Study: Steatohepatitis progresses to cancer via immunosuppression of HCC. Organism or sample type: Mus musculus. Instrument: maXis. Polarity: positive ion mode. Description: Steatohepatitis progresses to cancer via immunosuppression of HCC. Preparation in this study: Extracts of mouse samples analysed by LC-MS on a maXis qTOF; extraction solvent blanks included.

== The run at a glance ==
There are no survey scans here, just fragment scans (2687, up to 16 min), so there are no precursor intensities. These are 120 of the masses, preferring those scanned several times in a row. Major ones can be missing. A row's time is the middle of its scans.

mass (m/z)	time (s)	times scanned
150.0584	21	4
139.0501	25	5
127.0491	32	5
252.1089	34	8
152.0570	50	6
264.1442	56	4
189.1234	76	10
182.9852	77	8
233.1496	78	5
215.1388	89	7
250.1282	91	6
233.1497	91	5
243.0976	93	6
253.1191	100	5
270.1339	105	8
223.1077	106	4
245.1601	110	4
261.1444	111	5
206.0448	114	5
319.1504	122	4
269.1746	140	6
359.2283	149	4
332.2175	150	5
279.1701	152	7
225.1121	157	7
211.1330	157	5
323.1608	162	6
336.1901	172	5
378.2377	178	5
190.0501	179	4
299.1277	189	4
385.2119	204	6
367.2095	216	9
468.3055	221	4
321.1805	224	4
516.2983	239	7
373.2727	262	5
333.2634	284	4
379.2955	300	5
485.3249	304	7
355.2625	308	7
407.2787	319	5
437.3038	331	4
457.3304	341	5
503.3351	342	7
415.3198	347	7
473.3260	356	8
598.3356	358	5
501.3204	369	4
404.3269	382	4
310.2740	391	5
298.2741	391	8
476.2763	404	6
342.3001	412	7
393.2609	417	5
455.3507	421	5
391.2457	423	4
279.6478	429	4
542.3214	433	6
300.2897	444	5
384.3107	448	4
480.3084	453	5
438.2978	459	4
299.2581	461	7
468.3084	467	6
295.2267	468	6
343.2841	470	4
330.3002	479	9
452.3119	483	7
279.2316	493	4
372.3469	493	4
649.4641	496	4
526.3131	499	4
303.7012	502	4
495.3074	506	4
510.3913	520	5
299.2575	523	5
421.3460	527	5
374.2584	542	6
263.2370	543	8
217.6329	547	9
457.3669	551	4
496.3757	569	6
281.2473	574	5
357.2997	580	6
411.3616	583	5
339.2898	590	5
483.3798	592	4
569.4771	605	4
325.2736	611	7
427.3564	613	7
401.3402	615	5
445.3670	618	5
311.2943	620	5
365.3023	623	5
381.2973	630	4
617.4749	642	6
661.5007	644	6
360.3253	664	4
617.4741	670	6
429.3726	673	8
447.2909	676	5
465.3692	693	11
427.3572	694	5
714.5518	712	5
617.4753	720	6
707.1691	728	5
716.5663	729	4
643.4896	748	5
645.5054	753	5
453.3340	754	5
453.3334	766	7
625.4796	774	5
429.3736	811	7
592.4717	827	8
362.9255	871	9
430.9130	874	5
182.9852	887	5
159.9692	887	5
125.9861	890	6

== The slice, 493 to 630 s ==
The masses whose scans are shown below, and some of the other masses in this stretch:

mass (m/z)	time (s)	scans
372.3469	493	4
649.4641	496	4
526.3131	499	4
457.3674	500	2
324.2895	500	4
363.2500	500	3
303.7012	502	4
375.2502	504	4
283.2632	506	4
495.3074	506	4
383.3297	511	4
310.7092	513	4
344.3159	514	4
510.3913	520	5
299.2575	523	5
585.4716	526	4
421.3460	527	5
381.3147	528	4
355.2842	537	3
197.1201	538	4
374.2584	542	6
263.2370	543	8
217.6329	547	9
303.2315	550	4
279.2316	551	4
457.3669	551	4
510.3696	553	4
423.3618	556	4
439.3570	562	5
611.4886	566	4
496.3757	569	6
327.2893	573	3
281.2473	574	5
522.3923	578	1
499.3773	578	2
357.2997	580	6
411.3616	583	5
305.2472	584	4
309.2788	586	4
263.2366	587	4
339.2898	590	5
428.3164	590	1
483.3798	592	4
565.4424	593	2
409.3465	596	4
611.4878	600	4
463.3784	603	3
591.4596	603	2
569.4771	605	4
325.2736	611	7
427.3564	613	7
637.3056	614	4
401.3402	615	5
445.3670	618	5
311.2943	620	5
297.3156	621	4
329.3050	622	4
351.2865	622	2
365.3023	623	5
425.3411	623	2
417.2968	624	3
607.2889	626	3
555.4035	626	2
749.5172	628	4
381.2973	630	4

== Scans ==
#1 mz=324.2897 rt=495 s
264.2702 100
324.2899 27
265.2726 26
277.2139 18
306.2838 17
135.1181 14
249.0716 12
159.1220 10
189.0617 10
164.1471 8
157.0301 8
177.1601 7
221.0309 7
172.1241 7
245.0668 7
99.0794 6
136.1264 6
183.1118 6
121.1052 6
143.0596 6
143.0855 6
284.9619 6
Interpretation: Ion formula C20H38NO2+; adduct and structure open.

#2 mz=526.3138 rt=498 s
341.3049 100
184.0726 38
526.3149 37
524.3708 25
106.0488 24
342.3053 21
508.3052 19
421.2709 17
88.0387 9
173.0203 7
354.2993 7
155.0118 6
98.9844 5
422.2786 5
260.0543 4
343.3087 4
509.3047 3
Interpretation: Probably LPS 18:0, C24H48NO9P, as [M+H]+.
Peak formulas, by exact mass: 88.0387 = C3H6NO2+ | 98.9844 = H4O4P+ | 106.0488 = C3H8NO3+ | 173.0203 = C3H10O6P+ | 184.0726 = C5H15NO4P+ | 341.3049 = C21H41O3+ (C3H8NO6P lost) | 354.2993 = C21H40NO3+ (C3H9O6P lost) | 421.2709 = C21H42O6P+ (C3H7NO3 lost) | 526.3149 = C24H49NO9P+ (precursor)

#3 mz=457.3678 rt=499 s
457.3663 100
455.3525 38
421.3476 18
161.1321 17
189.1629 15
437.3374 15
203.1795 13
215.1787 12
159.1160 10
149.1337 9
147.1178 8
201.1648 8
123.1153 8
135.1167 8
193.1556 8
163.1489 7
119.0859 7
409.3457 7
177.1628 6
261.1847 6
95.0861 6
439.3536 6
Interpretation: Likely formula C30H48O3 ([M+H]+, ion C30H49O3+).

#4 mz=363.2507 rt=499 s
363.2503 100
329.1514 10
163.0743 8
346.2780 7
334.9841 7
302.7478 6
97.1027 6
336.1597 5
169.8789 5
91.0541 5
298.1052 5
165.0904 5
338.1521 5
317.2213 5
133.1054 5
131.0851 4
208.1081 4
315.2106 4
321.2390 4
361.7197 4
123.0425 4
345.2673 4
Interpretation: Tentative composition C20H36NaO4+. A better scan would help confirm this.

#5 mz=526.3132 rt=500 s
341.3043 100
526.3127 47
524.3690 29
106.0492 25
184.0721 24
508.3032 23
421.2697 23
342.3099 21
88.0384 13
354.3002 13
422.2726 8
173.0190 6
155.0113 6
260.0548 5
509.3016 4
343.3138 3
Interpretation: Probably LPS 18:0, C24H48NO9P, as [M+H]+.
Peak formulas, by exact mass: 88.0384 = C3H6NO2+ | 106.0492 = C3H8NO3+ | 341.3043 = C21H41O3+ (C3H8NO6P lost) | 354.3002 = C21H40NO3+ (C3H9O6P lost) | 421.2697 = C21H42O6P+ (C3H7NO3 lost) | 508.3032 = C24H47NO8P+ (H2O lost) | 526.3127 = C24H49NO9P+ (precursor)

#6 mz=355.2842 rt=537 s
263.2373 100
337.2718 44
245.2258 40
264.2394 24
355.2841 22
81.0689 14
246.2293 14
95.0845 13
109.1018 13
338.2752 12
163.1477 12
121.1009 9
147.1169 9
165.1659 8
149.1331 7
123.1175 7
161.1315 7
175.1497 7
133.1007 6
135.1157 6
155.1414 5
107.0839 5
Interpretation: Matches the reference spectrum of MG 18:2: C21H38O4, ion [M+H]+.
Peak formulas, by exact mass: 81.0689 = C6H9+ | 95.0845 = C7H11+ | 109.1018 = C8H13+ | 121.1009 = C9H13+ | 123.1175 = C9H15+ | 133.1007 = C10H13+ | 147.1169 = C11H15+ | 149.1331 = C11H17+ | 161.1315 = C12H17+ | 163.1477 = C12H19+ (C9H20O4 lost) | 245.2258 = C18H29+ | 263.2373 = C18H31O+ (C3H8O3 lost) | 355.2841 = C21H39O4+ (precursor)

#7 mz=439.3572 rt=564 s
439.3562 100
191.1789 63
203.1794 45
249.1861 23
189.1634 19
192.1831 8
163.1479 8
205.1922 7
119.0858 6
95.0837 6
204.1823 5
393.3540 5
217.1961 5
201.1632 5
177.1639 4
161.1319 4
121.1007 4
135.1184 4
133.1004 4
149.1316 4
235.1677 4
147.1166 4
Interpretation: Ion formula C30H47O2+; adduct and structure open. Likely class: Prenol lipids.
Peak formulas, by exact mass: 119.0858 = C9H11+ | 121.1007 = C9H13+ | 133.1004 = C10H13+ | 147.1166 = C11H15+ | 149.1316 = C11H17+ | 161.1319 = C12H17+ | 163.1479 = C12H19+ | 177.1639 = C13H21+ | 189.1634 = C14H21+ | 191.1789 = C14H23+ | 201.1632 = C15H21+ | 203.1794 = C15H23+ | 439.3562 = C30H47O2+ (precursor)

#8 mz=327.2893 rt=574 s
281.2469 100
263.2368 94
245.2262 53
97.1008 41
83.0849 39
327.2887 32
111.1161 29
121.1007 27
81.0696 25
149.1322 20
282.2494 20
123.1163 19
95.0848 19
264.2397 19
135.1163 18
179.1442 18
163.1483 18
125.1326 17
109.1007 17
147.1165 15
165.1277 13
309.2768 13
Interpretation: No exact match. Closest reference: FA 18:2 ethyl ester ([M+H]+ 309.2788), shifted by +18.0106 (+H2O). (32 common, 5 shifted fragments) That gives C20H39O3+. Probably water added: a hydrated form, or a less dehydrated ion of the same compound; the site is not known. Treat the relationship as a lead only.
Peak formulas, by exact mass: 81.0696 = C6H9+ | 83.0849 = C6H11+ | 95.0848 = C7H11+ | 97.1008 = C7H13+ | 109.1007 = C8H13+ | 111.1161 = C8H15+ | 121.1007 = C9H13+ | 123.1163 = C9H15+ | 125.1326 = C9H17+ | 135.1163 = C10H15+ | 147.1165 = C11H15+ | 149.1322 = C11H17+ | 163.1483 = C12H19+ | 165.1277 = C11H17O+ | 245.2262 = C18H29+ | 263.2368 = C18H31O+ | 281.2469 = C18H33O2+ (C2H6O lost) | 327.2887 = C20H39O3+ (precursor)

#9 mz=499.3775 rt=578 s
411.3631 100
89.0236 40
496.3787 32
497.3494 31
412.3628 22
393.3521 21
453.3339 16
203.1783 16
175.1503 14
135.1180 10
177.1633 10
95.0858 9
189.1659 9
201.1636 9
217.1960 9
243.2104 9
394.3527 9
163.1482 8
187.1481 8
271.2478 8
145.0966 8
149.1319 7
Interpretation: Ion formula C32H51O4+; adduct and structure open.
Peak formulas, by exact mass: 89.0236 = C3H5O3+ | 95.0858 = C7H11+ | 149.1319 = C11H17+ | 163.1482 = C12H19+ | 177.1633 = C13H21+ | 187.1481 = C14H19+ | 201.1636 = C15H21+ | 203.1783 = C15H23+ | 243.2104 = C18H27+ | 393.3521 = C29H45+ (C3H6O4 lost) | 411.3631 = C29H47O+ (C3H4O3 lost)

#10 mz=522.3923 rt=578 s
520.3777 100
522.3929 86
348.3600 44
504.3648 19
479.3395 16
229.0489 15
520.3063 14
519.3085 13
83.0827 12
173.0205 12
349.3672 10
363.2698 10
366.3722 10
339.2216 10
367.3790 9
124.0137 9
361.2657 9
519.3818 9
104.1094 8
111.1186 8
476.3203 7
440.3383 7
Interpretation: Tentative composition C27H57NO6P+. A better scan would help confirm this.

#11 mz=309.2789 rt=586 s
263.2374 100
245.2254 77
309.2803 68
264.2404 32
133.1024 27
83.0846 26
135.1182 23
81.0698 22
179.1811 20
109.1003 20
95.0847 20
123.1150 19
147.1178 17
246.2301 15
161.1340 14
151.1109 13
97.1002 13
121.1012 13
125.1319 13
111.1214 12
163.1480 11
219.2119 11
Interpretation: Likely formula C20H36O2 ([M+H]+, ion C20H37O2+).
Peak formulas, by exact mass: 81.0698 = C6H9+ | 83.0846 = C6H11+ | 95.0847 = C7H11+ | 97.1002 = C7H13+ | 109.1003 = C8H13+ | 121.1012 = C9H13+ (C11H24O2 lost) | 125.1319 = C9H17+ (C11H20O2 lost) | 151.1109 = C10H15O+ (C10H22O lost) | 163.1480 = C12H19+ (C8H18O2 lost) | 245.2254 = C18H29+ | 263.2374 = C18H31O+ (C2H6O lost) | 309.2803 = C20H37O2+ (precursor)

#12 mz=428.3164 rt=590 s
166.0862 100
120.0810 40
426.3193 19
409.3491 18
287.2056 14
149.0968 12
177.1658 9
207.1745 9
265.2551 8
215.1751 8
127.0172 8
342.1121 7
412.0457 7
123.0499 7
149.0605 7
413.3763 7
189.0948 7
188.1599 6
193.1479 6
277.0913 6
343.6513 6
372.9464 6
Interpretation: Ion formula C27H42NO3+; adduct and structure open. Likely class: Carboxylic acids and derivatives.
Peak formulas, by exact mass: 120.0810 = C8H10N+ | 149.0605 = C9H9O2+ | 149.0968 = C10H13O+ | 166.0862 = C9H12NO2+ | 207.1745 = C14H23O+

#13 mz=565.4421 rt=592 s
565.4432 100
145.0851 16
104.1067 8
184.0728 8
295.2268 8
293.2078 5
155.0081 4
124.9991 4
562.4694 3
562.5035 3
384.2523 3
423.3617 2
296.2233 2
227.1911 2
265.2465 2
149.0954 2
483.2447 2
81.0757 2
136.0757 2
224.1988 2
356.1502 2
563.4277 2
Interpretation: Small ions: 136.0757 C8H10NO+, 104.1067 C5H14NO+.

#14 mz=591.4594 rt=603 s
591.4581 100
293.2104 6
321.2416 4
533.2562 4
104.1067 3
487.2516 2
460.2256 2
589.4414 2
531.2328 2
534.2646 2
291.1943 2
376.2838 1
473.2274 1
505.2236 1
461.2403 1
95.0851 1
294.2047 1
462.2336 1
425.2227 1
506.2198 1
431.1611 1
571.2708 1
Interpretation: Small ions: 104.1067 C5H14NO+, 95.0851 C7H11+.

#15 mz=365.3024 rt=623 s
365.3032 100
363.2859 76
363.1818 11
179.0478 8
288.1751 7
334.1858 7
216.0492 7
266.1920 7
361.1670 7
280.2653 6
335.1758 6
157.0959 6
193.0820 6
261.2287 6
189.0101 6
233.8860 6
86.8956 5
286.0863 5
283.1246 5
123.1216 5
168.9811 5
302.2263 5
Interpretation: Tentative composition C21H42NaO3+. A better scan would help confirm this.

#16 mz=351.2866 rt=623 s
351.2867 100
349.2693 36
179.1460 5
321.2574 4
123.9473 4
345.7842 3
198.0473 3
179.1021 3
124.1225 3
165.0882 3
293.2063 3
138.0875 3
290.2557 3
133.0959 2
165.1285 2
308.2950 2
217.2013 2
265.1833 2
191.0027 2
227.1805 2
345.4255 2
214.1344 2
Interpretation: Ion formula C20H40NaO3+; adduct and structure open. Another ion of the same compound would help confirm this.

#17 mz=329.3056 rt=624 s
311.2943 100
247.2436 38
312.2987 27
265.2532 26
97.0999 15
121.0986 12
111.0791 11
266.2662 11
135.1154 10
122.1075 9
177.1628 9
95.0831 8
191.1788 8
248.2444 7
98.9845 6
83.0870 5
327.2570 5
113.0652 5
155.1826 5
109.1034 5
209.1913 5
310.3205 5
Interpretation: Ion formula C20H41O3+; adduct and structure open. A better scan would help confirm this.
Peak formulas, by exact mass: 177.1628 = C13H21+ | 265.2532 = C18H33O+ | 311.2943 = C20H39O2+ (H2O lost)

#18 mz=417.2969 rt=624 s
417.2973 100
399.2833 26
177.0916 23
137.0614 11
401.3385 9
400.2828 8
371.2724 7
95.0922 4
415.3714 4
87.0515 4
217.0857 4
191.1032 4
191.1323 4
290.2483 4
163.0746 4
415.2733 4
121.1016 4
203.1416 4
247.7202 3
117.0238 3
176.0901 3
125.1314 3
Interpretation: Unknown.

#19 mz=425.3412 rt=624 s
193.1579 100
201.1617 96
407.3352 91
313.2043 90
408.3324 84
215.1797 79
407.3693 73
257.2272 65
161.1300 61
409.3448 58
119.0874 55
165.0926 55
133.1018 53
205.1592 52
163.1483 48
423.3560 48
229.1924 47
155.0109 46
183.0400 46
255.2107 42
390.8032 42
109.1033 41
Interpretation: Ion formula C29H45O2+; adduct and structure open. Much of the strong signal is not assigned to this ion.

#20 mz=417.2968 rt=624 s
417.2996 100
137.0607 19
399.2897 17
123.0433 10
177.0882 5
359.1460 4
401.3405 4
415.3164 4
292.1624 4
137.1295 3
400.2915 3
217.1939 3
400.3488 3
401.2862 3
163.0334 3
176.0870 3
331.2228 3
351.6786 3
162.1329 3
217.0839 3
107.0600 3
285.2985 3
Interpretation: Small ions: 107.0600 C6H7N2+.

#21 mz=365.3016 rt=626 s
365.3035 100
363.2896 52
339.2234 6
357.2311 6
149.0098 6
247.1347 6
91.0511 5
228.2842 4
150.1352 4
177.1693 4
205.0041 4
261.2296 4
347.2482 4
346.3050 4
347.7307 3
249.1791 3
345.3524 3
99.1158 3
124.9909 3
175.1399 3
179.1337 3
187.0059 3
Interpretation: Tentative composition C21H42NaO3+. A better scan would help confirm this.

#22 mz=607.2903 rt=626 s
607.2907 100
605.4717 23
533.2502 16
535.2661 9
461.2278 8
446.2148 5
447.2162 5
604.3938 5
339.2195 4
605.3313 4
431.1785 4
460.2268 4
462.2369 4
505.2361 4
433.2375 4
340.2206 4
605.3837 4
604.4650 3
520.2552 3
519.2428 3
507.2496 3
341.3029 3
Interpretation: Tentative composition C36H39N4O5+. A better scan would help confirm this.

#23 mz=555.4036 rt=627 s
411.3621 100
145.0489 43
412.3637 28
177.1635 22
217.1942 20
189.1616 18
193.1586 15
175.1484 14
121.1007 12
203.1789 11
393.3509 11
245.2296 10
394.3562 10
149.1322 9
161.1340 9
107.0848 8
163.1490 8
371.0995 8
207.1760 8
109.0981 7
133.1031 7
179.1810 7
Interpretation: Tentative composition C35H55O5+.
Peak formulas, by exact mass: 107.0848 = C8H11+ | 121.1007 = C9H13+ | 145.0489 = C6H9O4+ | 149.1322 = C11H17+ | 175.1484 = C13H19+ | 177.1635 = C13H21+ | 193.1586 = C13H21O+ | 203.1789 = C15H23+ | 217.1942 = C16H25+ | 393.3509 = C29H45+ (C6H10O5 lost) | 411.3621 = C29H47O+ (C6H8O4 lost)

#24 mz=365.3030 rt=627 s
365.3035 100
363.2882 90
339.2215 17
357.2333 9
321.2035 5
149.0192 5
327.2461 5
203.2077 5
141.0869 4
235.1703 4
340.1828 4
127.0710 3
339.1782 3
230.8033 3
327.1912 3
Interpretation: Ion formula C21H42NaO3+; adduct and structure open. Another ion of the same compound would help confirm this.

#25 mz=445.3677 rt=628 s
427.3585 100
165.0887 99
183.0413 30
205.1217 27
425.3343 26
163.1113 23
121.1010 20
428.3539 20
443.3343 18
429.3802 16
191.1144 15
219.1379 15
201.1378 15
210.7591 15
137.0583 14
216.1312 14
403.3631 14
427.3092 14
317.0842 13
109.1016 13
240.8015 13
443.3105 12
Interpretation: Tentative composition C29H49O3+. Much of the strong signal is not assigned to this ion.

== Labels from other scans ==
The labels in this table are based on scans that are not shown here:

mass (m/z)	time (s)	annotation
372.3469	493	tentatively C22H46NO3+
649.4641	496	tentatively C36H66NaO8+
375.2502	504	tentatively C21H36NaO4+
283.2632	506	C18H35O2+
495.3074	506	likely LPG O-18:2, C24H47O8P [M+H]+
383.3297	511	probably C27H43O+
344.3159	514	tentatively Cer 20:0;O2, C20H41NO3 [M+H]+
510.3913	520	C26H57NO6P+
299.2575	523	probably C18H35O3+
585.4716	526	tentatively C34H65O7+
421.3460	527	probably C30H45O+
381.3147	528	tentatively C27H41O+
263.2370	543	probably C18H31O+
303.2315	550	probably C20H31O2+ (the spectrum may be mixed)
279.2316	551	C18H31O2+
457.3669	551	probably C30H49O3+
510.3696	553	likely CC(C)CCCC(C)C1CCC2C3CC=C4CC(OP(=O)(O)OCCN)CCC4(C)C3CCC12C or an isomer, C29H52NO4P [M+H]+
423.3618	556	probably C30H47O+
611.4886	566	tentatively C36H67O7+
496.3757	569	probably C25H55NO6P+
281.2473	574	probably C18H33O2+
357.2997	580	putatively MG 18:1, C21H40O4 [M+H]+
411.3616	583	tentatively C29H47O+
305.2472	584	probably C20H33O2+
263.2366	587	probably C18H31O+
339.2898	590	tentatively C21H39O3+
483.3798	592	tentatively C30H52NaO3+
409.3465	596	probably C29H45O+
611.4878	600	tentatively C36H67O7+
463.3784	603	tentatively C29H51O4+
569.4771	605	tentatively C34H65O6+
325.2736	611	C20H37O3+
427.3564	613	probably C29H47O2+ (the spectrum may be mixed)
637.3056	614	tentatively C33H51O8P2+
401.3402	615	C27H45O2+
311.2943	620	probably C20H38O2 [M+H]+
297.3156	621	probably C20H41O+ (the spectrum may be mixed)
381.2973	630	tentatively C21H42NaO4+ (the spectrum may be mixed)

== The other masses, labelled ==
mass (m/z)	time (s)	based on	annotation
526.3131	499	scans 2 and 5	likely LPS 18:0, C24H48NO9P [M+H]+
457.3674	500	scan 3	probably C30H48O3 [M+H]+
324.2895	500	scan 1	probably C20H38NO2+
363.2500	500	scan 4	tentatively C20H36NaO4+
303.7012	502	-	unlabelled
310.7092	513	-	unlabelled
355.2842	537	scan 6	putatively MG 18:2, C21H38O4 [M+H]+
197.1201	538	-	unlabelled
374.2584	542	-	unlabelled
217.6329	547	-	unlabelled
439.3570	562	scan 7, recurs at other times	C30H47O2+ (perhaps background, or a peak's tail)
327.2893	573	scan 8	C20H39O3+
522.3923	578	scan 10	tentatively C27H57NO6P+
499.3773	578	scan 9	C32H51O4+
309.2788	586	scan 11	probably C20H36O2 [M+H]+
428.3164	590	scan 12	C27H42NO3+
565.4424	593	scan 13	unlabelled
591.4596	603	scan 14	unlabelled
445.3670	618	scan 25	tentatively C29H49O3+ (the spectrum may be mixed)
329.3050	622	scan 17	probably C20H41O3+
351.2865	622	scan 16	probably C20H40NaO3+
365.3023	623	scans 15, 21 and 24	tentatively C21H42NaO3+
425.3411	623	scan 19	probably C29H45O2+ (the spectrum may be mixed)
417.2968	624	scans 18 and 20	unlabelled
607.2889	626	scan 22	tentatively C36H39N4O5+
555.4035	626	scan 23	tentatively C35H55O5+
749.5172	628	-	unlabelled